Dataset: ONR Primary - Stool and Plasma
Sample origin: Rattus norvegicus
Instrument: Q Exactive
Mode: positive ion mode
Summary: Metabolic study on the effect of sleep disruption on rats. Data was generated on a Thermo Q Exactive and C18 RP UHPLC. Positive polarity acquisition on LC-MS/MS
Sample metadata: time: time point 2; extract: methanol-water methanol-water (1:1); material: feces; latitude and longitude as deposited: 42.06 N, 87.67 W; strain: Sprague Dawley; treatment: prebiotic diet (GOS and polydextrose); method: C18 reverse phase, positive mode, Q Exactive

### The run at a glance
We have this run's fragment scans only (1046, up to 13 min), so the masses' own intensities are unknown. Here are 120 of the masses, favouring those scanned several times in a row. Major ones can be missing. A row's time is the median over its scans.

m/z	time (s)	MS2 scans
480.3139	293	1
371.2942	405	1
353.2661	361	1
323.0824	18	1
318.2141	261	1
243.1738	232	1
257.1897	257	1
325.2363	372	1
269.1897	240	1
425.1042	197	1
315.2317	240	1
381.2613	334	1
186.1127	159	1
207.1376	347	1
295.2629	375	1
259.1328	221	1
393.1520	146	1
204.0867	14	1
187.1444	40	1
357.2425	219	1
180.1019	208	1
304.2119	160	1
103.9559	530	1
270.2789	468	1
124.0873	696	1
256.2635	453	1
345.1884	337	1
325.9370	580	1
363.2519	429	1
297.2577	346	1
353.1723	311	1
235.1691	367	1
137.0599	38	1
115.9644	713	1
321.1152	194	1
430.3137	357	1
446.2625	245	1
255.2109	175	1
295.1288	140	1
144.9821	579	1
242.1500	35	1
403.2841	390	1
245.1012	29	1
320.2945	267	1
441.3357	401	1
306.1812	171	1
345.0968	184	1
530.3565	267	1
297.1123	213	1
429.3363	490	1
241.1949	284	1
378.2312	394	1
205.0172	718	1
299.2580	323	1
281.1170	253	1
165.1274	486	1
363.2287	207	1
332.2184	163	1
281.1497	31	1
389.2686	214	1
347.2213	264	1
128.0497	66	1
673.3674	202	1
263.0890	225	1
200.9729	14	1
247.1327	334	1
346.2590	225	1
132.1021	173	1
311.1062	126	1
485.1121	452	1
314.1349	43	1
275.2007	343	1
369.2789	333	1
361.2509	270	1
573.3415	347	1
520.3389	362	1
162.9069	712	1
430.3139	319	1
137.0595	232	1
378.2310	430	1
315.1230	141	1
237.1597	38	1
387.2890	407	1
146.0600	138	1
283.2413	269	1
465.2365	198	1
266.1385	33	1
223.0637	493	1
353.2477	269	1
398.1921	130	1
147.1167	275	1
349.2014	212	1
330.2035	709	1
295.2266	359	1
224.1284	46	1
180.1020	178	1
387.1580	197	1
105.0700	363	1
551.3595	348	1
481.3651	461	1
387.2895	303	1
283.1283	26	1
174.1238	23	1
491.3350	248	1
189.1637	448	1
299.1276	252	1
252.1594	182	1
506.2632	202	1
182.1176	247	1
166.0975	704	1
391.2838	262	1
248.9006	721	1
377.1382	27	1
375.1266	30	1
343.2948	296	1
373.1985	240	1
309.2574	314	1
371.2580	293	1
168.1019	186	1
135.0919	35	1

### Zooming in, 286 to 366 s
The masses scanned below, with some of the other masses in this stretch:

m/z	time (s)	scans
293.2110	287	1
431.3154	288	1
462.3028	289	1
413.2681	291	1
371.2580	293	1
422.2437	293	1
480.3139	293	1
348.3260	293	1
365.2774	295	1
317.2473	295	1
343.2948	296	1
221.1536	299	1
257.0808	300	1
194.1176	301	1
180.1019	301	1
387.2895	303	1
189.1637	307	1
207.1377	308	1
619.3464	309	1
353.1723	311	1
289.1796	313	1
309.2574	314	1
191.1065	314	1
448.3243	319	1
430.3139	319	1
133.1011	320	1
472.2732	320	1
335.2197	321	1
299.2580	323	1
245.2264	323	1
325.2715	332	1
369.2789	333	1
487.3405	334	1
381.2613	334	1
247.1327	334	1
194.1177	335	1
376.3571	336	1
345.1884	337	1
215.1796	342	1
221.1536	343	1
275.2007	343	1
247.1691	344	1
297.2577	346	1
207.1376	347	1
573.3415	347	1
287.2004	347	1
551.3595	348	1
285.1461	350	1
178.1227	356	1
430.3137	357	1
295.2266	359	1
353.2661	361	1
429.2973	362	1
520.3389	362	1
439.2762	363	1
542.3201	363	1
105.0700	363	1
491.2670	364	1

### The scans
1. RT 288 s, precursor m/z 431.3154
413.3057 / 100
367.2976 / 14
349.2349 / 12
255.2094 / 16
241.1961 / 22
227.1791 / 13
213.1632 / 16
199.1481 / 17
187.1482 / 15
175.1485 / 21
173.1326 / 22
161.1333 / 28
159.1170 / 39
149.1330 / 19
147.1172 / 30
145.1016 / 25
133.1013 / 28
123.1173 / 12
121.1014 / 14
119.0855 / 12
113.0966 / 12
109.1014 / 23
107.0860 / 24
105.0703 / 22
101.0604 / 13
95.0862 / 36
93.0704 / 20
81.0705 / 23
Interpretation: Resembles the [M+H-2H2O]+ spectrum of Muricholic acid (CC(CCC(=O)O)C1CCC2C3C(O)C(O)C4CC(O)CCC4(C)C3CCC12C, m/z 373.2737); the precursor differs by +C3H6O. Ion formula C27H43O4+. The formula is firmer than the structure.
Assigned peaks: 81.0705 C6H9+; 93.0704 C7H9+; 95.0862 C7H11+; 101.0604 C5H9O2+; 105.0703 C8H9+; 107.0860 C8H11+; 109.1014 C8H13+; 113.0966 C7H13O+; 119.0855 C9H11+; 121.1014 C9H13+; 133.1013 C10H13+; 145.1016 C11H13+; 147.1172 C11H15+; 149.1330 C11H17+; 159.1170 C12H15+; 161.1333 C12H17+; 173.1326 C13H17+; 175.1485 C13H19+; 187.1482 C14H19+; 199.1481 C15H19+; 227.1791 C17H23+; 241.1961 C18H25+; 413.3057 C27H41O3+

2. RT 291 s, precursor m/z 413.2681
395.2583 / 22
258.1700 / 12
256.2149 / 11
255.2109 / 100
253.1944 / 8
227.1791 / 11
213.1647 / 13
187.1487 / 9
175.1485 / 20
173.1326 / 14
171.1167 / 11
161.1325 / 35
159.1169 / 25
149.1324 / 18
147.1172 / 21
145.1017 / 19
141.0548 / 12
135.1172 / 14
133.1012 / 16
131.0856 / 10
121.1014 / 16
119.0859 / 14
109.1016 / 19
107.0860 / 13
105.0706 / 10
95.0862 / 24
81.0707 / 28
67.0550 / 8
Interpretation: The ion is C26H37O4+. Confidence 0.97.
Assigned peaks: 67.0550 C5H7+; 81.0707 C6H9+; 95.0862 C7H11+; 105.0706 C8H9+; 107.0860 C8H11+; 109.1016 C8H13+; 119.0859 C9H11+; 121.1014 C9H13+; 131.0856 C10H11+; 133.1012 C10H13+; 135.1172 C10H15+; 141.0548 C7H9O3+; 145.1017 C11H13+; 147.1172 C11H15+; 149.1324 C11H17+; 159.1169 C12H15+; 161.1325 C12H17+; 171.1167 C13H15+; 173.1326 C13H17+; 175.1485 C13H19+; 187.1487 C14H19+; 213.1647 C16H21+; 227.1791 C17H23+; 255.2109 C19H27+; 395.2583 C26H35O3+

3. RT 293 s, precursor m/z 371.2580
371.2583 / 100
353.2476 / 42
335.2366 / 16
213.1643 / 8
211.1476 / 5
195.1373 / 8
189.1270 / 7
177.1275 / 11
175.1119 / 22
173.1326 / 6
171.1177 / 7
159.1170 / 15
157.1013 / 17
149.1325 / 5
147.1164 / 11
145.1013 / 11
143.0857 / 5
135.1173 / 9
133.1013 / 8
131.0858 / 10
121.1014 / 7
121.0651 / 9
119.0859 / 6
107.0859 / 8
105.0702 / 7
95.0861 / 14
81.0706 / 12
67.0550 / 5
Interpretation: The ion is C24H35O3+. Confidence 1.00. Class: Steroids and steroid derivatives.
Assigned peaks: 67.0550 C5H7+; 81.0706 C6H9+; 95.0861 C7H11+; 105.0702 C8H9+; 107.0859 C8H11+; 119.0859 C9H11+; 121.0651 C8H9O+; 121.1014 C9H13+; 131.0858 C10H11+; 133.1013 C10H13+; 135.1173 C10H15+; 143.0857 C11H11+; 145.1013 C11H13+; 147.1164 C11H15+; 149.1325 C11H17+; 157.1013 C12H13+; 159.1170 C12H15+; 171.1177 C13H15+; 173.1326 C13H17+; 175.1119 C12H15O+; 177.1275 C12H17O+; 189.1270 C13H17O+; 213.1643 C16H21+; 353.2476 C24H33O2+; 371.2583 C24H35O3+ precursor

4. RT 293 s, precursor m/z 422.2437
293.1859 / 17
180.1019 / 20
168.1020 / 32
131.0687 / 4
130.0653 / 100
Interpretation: C25H32N3O3+; most likely C25H31N3O3 as [M+H]+. No structure assigned. Confidence 0.90.
Assigned peaks: 130.0653 C9H8N+; 168.1020 C9H14NO2+; 180.1019 C10H14NO2+; 293.1859 C16H25N2O3+

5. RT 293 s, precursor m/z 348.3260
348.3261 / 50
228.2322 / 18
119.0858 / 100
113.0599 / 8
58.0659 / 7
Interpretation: C23H42NO+; most likely C23H42NO as [M]+. No structure assigned. Confidence 0.91. Class: Benzene and substituted derivatives.
Assigned peaks: 58.0659 C3H8N+; 119.0858 C9H11+; 228.2322 C14H30NO+; 348.3261 C23H42NO+ precursor
Candidates for C23H42NO [M]+, with the chance of each: CCc1ccc(C[N+](C)(C)CCCCCCCCCCCCO)cc1 (in silico) (0.16); not listed (0.84)

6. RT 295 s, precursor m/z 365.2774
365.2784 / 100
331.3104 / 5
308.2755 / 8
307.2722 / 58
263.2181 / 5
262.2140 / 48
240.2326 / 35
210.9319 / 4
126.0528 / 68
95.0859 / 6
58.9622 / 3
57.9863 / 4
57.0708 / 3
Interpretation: Lauramidopropyl betaine, CCCCCCCCCCCC(=O)NCCC[N+](C)(C)CC(=O)[O-] or a close isomer (C19H38N2O3, [M+Na]+). Confidence 0.93.
Assigned peaks: 57.0708 C4H9+; 95.0859 C7H11+; 126.0528 C4H9NNaO2+; 240.2326 C15H30NO+; 262.2140 C15H29NNaO+; 307.2722 C17H36N2NaO+; 365.2784 C19H38N2NaO3+ precursor

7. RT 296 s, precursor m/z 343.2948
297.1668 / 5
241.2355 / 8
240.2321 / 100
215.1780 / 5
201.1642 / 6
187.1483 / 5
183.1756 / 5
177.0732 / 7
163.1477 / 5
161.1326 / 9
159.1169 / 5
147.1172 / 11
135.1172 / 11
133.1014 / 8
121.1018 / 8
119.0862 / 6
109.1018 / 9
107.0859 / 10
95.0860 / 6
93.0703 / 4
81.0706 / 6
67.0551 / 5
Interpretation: Comes out with scan 6, and together they fit one molecule, C19H38N2O3, as [M+Na]+ there and [M+H]+ here. That would make the ion C19H39N2O3+.
Assigned peaks: 67.0551 C5H7+; 81.0706 C6H9+; 93.0703 C7H9+; 95.0860 C7H11+; 107.0859 C8H11+; 109.1018 C8H13+; 119.0862 C9H11+; 121.1018 C9H13+; 133.1014 C10H13+; 135.1172 C10H15+; 147.1172 C11H15+; 159.1169 C12H15+; 161.1326 C12H17+; 163.1477 C12H19+; 183.1756 C12H23O+; 187.1483 C14H19+; 240.2321 C15H30NO+

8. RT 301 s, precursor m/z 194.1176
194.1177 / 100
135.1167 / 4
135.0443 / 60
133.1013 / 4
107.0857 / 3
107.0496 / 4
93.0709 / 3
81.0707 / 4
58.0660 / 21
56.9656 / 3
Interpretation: The ion is C11H16NO2+. Confidence 1.00.
Assigned peaks: 58.0660 C3H8N+; 81.0707 C6H9+; 93.0709 C7H9+; 107.0496 C7H7O+; 107.0857 C8H11+; 133.1013 C10H13+; 135.0443 C8H7O2+; 135.1167 C10H15+; 194.1177 C11H16NO2+ precursor

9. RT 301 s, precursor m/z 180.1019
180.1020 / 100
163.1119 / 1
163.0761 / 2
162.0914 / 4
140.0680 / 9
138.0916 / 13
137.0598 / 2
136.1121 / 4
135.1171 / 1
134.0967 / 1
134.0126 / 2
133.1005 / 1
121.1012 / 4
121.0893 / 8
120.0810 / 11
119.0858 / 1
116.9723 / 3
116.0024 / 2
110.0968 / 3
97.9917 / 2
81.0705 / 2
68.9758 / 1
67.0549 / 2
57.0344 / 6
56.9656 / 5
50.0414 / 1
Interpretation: The ion is C10H14NO2+. Confidence 0.99.
Assigned peaks: 57.0344 C3H5O+; 67.0549 C5H7+; 81.0705 C6H9+; 110.0968 C7H12N+; 119.0858 C9H11+; 120.0810 C8H10N+; 121.0893 C8H11N+•; 121.1012 C9H13+; 134.0967 C9H12N+; 136.1121 C9H14N+; 137.0598 C8H9O2+; 138.0916 C8H12NO+; 162.0914 C10H12NO+; 163.0761 C10H11O2+; 180.1020 C10H14NO2+ precursor

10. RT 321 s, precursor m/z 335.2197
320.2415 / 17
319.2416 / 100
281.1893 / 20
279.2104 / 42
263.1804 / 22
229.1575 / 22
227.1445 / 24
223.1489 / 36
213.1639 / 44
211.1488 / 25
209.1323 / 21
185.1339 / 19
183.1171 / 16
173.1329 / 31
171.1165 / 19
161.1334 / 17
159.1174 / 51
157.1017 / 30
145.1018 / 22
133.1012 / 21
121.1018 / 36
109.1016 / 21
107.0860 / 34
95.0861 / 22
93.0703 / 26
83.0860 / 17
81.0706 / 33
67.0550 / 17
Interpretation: Neutral losses: 3 H2O to 281.1893. Fragments with one fitting formula: 133.1012 C10H13+, 121.1018 C9H13+, 109.1016 C8H13+, 107.0860 C8H11+, 95.0861 C7H11+, 93.0703 C7H9+, 83.0860 C6H11+, 81.0706 C6H9+. No confident formula. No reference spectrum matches.

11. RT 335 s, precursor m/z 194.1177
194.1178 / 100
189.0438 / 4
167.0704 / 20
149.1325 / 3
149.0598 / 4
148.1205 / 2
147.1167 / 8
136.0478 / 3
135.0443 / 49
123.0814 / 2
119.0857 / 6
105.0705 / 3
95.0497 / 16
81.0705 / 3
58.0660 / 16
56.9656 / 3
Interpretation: The ion is C11H16NO2+. Confidence 0.97.
Assigned peaks: 58.0660 C3H8N+; 81.0705 C6H9+; 95.0497 C6H7O+; 105.0705 C8H9+; 119.0857 C9H11+; 123.0814 C8H11O+; 135.0443 C8H7O2+; 149.0598 C9H9O2+; 194.1178 C11H16NO2+ precursor

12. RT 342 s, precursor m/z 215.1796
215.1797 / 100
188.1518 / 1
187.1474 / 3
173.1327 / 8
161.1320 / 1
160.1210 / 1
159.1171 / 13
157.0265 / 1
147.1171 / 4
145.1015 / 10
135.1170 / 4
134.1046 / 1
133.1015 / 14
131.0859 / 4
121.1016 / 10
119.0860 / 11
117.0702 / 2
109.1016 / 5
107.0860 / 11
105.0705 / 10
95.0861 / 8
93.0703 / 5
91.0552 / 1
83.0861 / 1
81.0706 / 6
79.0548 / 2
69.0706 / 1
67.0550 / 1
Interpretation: The ion is C16H23+. Confidence 1.00.
Assigned peaks: 67.0550 C5H7+; 69.0706 C5H9+; 79.0548 C6H7+; 81.0706 C6H9+; 83.0861 C6H11+; 91.0552 C7H7+; 93.0703 C7H9+; 95.0861 C7H11+; 105.0705 C8H9+; 107.0860 C8H11+; 109.1016 C8H13+; 117.0702 C9H9+; 119.0860 C9H11+; 121.1016 C9H13+; 131.0859 C10H11+; 133.1015 C10H13+; 135.1170 C10H15+; 145.1015 C11H13+; 147.1171 C11H15+; 159.1171 C12H15+; 161.1320 C12H17+; 173.1327 C13H17+; 215.1797 C16H23+ precursor

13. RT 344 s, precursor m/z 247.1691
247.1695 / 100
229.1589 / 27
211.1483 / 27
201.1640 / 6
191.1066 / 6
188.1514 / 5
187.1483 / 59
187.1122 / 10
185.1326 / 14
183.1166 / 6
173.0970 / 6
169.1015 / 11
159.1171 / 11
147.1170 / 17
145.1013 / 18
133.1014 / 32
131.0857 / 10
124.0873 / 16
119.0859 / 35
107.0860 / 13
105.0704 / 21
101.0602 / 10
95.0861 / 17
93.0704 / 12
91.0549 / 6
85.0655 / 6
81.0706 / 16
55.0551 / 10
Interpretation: The ion is C16H23O2+. Confidence 1.00.
Assigned peaks: 55.0551 C4H7+; 81.0706 C6H9+; 85.0655 C5H9O+; 91.0549 C7H7+; 93.0704 C7H9+; 95.0861 C7H11+; 101.0602 C5H9O2+; 105.0704 C8H9+; 107.0860 C8H11+; 119.0859 C9H11+; 131.0857 C10H11+; 133.1014 C10H13+; 145.1013 C11H13+; 147.1170 C11H15+; 159.1171 C12H15+; 169.1015 C13H13+; 173.0970 C12H13O+; 183.1166 C14H15+; 185.1326 C14H17+; 187.1122 C13H15O+; 187.1483 C14H19+; 191.1066 C12H15O2+; 201.1640 C15H21+; 211.1483 C16H19+; 229.1589 C16H21O+; 247.1695 C16H23O2+ precursor

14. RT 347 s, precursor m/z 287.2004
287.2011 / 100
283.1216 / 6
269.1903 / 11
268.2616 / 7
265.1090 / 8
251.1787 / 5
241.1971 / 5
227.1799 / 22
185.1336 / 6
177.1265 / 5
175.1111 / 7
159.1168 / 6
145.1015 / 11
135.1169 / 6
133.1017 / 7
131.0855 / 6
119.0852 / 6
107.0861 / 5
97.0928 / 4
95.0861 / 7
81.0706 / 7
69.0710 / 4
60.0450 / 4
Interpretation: The ion is C19H27O2+. Confidence 0.99.
Assigned peaks: 69.0710 C5H9+; 81.0706 C6H9+; 95.0861 C7H11+; 107.0861 C8H11+; 119.0852 C9H11+; 131.0855 C10H11+; 133.1017 C10H13+; 135.1169 C10H15+; 145.1015 C11H13+; 159.1168 C12H15+; 185.1336 C14H17+; 227.1799 C17H23+; 269.1903 C19H25O+; 287.2011 C19H27O2+ precursor
Candidates, with the chance of each: CC12CCC3C(CC(O)C4=CCCCC43CO)C1CCC2=O as [M+H-H2O]+ (0.13); CC12CCC3C(CC=C4CC(O)CCC43C=O)C1CCC2O as [M+H-H2O]+ (0.12); CC12CCC3C(CC(=O)C4CC=CCC43C)C1CCC2=O as [M+H]+ (0.05); not listed (0.70)

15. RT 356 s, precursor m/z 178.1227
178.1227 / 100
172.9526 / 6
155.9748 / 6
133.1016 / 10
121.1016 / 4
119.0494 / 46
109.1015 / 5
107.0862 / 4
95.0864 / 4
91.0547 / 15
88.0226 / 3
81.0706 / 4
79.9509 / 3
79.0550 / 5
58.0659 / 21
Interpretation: The ion is C11H16NO+. Confidence 1.00.
Assigned peaks: 58.0659 C3H8N+; 79.0550 C6H7+; 81.0706 C6H9+; 91.0547 C7H7+; 95.0864 C7H11+; 107.0862 C8H11+; 109.1015 C8H13+; 119.0494 C8H7O+; 121.1016 C9H13+; 133.1016 C10H13+; 178.1227 C11H16NO+ precursor
Candidates for C11H16NO [M]+, with the chance of each: (3-formylphenyl)methyl-trimethylazanium, C[N+](C)(C)Cc1cccc(C=O)c1 (0.34); (2-formylphenyl)methyl-trimethylazanium, C[N+](C)(C)Cc1ccccc1C=O (0.27); trimethyl(phenacyl)azanium, C[N+](C)(C)CC(=O)c1ccccc1 (0.16); (4-formylphenyl)methyl-trimethylazanium, C[N+](C)(C)Cc1ccc(C=O)cc1 (0.04); not listed (0.19)

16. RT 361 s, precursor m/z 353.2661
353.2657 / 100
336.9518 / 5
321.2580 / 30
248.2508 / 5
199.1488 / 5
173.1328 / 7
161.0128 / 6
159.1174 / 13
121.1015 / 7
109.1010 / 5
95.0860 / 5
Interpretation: Fragments with one fitting formula: 121.1015 C9H13+, 109.1010 C8H13+, 95.0860 C7H11+. No confident formula. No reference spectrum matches.

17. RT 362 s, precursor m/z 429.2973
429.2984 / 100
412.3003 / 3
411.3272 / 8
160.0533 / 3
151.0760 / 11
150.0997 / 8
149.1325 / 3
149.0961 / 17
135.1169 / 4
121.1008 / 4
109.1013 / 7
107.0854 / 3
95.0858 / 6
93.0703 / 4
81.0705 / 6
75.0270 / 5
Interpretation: C25H42NaO4+; most likely C25H42O4 as [M+Na]+. No structure assigned. Confidence 0.89.
Assigned peaks: 81.0705 C6H9+; 93.0703 C7H9+; 95.0858 C7H11+; 107.0854 C8H11+; 109.1013 C8H13+; 121.1008 C9H13+; 135.1169 C10H15+; 149.0961 C10H13O+; 149.1325 C11H17+; 151.0760 C9H11O2+; 160.0533 C10H8O2+•; 429.2984 C25H42NaO4+ precursor

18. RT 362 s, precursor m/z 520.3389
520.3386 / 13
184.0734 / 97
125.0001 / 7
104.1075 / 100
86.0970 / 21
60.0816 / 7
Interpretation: Lipid: LPC 18:2 (C26H50NO7P, [M+H]+).
Assigned peaks: 60.0816 C3H10N+; 86.0970 C5H12N+; 104.1075 C5H14NO+; 125.0001 C2H6O4P+; 184.0734 C5H15NO4P+; 520.3386 C26H51NO7P+ precursor

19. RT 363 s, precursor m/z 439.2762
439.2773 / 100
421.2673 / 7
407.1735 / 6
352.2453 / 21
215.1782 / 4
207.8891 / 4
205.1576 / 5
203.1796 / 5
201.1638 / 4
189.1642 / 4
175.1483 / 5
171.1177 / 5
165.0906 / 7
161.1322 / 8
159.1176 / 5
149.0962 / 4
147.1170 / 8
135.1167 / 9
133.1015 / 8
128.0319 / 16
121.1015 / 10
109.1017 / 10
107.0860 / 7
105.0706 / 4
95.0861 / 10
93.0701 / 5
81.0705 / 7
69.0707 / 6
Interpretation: C21H40N2NaO6+; most likely C21H40N2O6 as [M+Na]+. No structure assigned. This scan alone may not settle the call. Confidence 0.76.
Assigned peaks: 69.0707 C5H9+; 81.0705 C6H9+; 93.0701 C7H9+; 95.0861 C7H11+; 105.0706 C8H9+; 107.0860 C8H11+; 109.1017 C8H13+; 121.1015 C9H13+; 128.0319 C3H7NNaO3+; 133.1015 C10H13+; 135.1167 C10H15+; 147.1170 C11H15+; 149.0962 C10H13O+; 159.1176 C12H15+; 161.1322 C12H17+; 165.0906 C10H13O2+; 171.1177 C13H15+; 175.1483 C13H19+; 189.1642 C14H21+; 201.1638 C15H21+; 203.1796 C15H23+; 205.1576 C12H22NaO+; 421.2673 C21H38N2NaO5+; 439.2773 C21H40N2NaO6+ precursor

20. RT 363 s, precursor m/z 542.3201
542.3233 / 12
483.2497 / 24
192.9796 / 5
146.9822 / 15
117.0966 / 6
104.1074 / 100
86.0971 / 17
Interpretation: Elutes with scan 18, and together they fit one molecule, C26H50NO7P, as [M+H]+ there and [M+Na]+ here. So this ion is probably C26H50NNaO7P+.
Assigned peaks: 86.0971 C5H12N+; 104.1074 C5H14NO+; 146.9822 C2H5NaO4P+; 483.2497 C23H41NaO7P+; 542.3233 C26H50NNaO7P+ precursor

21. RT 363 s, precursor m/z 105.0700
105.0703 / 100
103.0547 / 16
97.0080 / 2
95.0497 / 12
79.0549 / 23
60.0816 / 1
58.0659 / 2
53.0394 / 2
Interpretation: The ion is C8H9+.

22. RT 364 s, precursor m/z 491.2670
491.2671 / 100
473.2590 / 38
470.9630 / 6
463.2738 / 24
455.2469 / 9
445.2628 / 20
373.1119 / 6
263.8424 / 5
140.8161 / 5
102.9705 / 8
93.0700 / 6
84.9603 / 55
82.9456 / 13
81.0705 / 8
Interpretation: Neutral losses: H2O to 473.2590, CO to 463.2738, 2 H2O to 455.2469, CH2O2 to 445.2628. Fragments with one fitting formula: 93.0700 C7H9+, 81.0705 C6H9+. No confident formula. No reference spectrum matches.

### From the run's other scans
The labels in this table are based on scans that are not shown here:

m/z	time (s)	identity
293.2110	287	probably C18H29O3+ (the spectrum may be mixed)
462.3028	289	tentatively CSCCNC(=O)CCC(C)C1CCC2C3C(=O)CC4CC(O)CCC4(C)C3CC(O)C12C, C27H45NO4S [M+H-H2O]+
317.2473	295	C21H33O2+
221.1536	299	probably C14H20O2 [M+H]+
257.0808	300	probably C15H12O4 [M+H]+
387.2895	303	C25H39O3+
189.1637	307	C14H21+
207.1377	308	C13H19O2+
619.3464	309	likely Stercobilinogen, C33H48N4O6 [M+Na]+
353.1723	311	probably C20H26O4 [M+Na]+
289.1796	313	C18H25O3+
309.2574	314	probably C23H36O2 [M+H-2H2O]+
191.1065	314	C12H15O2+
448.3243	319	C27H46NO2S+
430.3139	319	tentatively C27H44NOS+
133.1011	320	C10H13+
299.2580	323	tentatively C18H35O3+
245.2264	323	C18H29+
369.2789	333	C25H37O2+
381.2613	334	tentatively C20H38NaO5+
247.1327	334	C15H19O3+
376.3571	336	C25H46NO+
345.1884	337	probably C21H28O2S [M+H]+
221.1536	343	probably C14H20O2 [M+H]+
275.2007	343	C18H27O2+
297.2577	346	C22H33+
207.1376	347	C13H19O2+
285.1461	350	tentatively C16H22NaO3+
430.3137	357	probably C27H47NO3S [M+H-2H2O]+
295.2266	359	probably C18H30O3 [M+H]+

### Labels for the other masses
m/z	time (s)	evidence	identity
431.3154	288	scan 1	C27H43O4+
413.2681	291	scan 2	C26H37O4+
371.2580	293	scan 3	C24H35O3+
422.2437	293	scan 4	probably C25H31N3O3 [M+H]+
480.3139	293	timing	probably [M+H]+ of the molecule that gives 462.3028 (C27H45NO4S)
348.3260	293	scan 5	probably C23H42NO [M]+
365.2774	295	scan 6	Lauramidopropyl betaine or an isomer, C19H38N2O3 [M+Na]+, usually a lab contaminant
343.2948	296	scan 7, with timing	probably [M+H]+ of the molecule that gives 365.2774 (Lauramidopropyl betaine or an isomer), usually a lab contaminant
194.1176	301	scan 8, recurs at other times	C11H16NO2+ (perhaps background, or a peak's tail)
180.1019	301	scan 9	C10H14NO2+
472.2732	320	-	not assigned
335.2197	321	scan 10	not assigned
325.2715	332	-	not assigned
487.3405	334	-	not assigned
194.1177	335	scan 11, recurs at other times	C11H16NO2+ (perhaps background, or a peak's tail)
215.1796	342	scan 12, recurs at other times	C16H23+ (perhaps background, or a peak's tail)
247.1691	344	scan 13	C16H23O2+
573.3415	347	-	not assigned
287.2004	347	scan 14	C19H27O2+
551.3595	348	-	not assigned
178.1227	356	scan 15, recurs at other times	C11H16NO+ (perhaps background, or a peak's tail)
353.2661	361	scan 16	not assigned
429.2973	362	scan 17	probably C25H42O4 [M+Na]+
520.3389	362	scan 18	LPC 18:2, C26H50NO7P [M+H]+
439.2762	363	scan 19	probably C21H40N2O6 [M+Na]+
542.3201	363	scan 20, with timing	probably [M+Na]+ of the molecule that gives 520.3389 (LPC 18:2)
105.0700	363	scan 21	probably C8H9+
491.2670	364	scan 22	not assigned

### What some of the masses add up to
- At 289 s, 2 masses probably come from one molecule, tentatively CSCCNC(=O)CCC(C)C1CCC2C3C(=O)CC4CC(O)CCC4(C)C3CC(O)C12C (C27H45NO4S): 462.3028 [M+H-H2O]+ and 480.3139 [M+H]+.
- At 295 s, 2 masses probably come from one molecule, Lauramidopropyl betaine or an isomer (C19H38N2O3), usually a lab contaminant: 365.2774 [M+Na]+ and 343.2948 [M+H]+.
- At 362 s, 2 masses probably come from one molecule, LPC 18:2 (C26H50NO7P): 520.3389 [M+H]+ and 542.3201 [M+Na]+.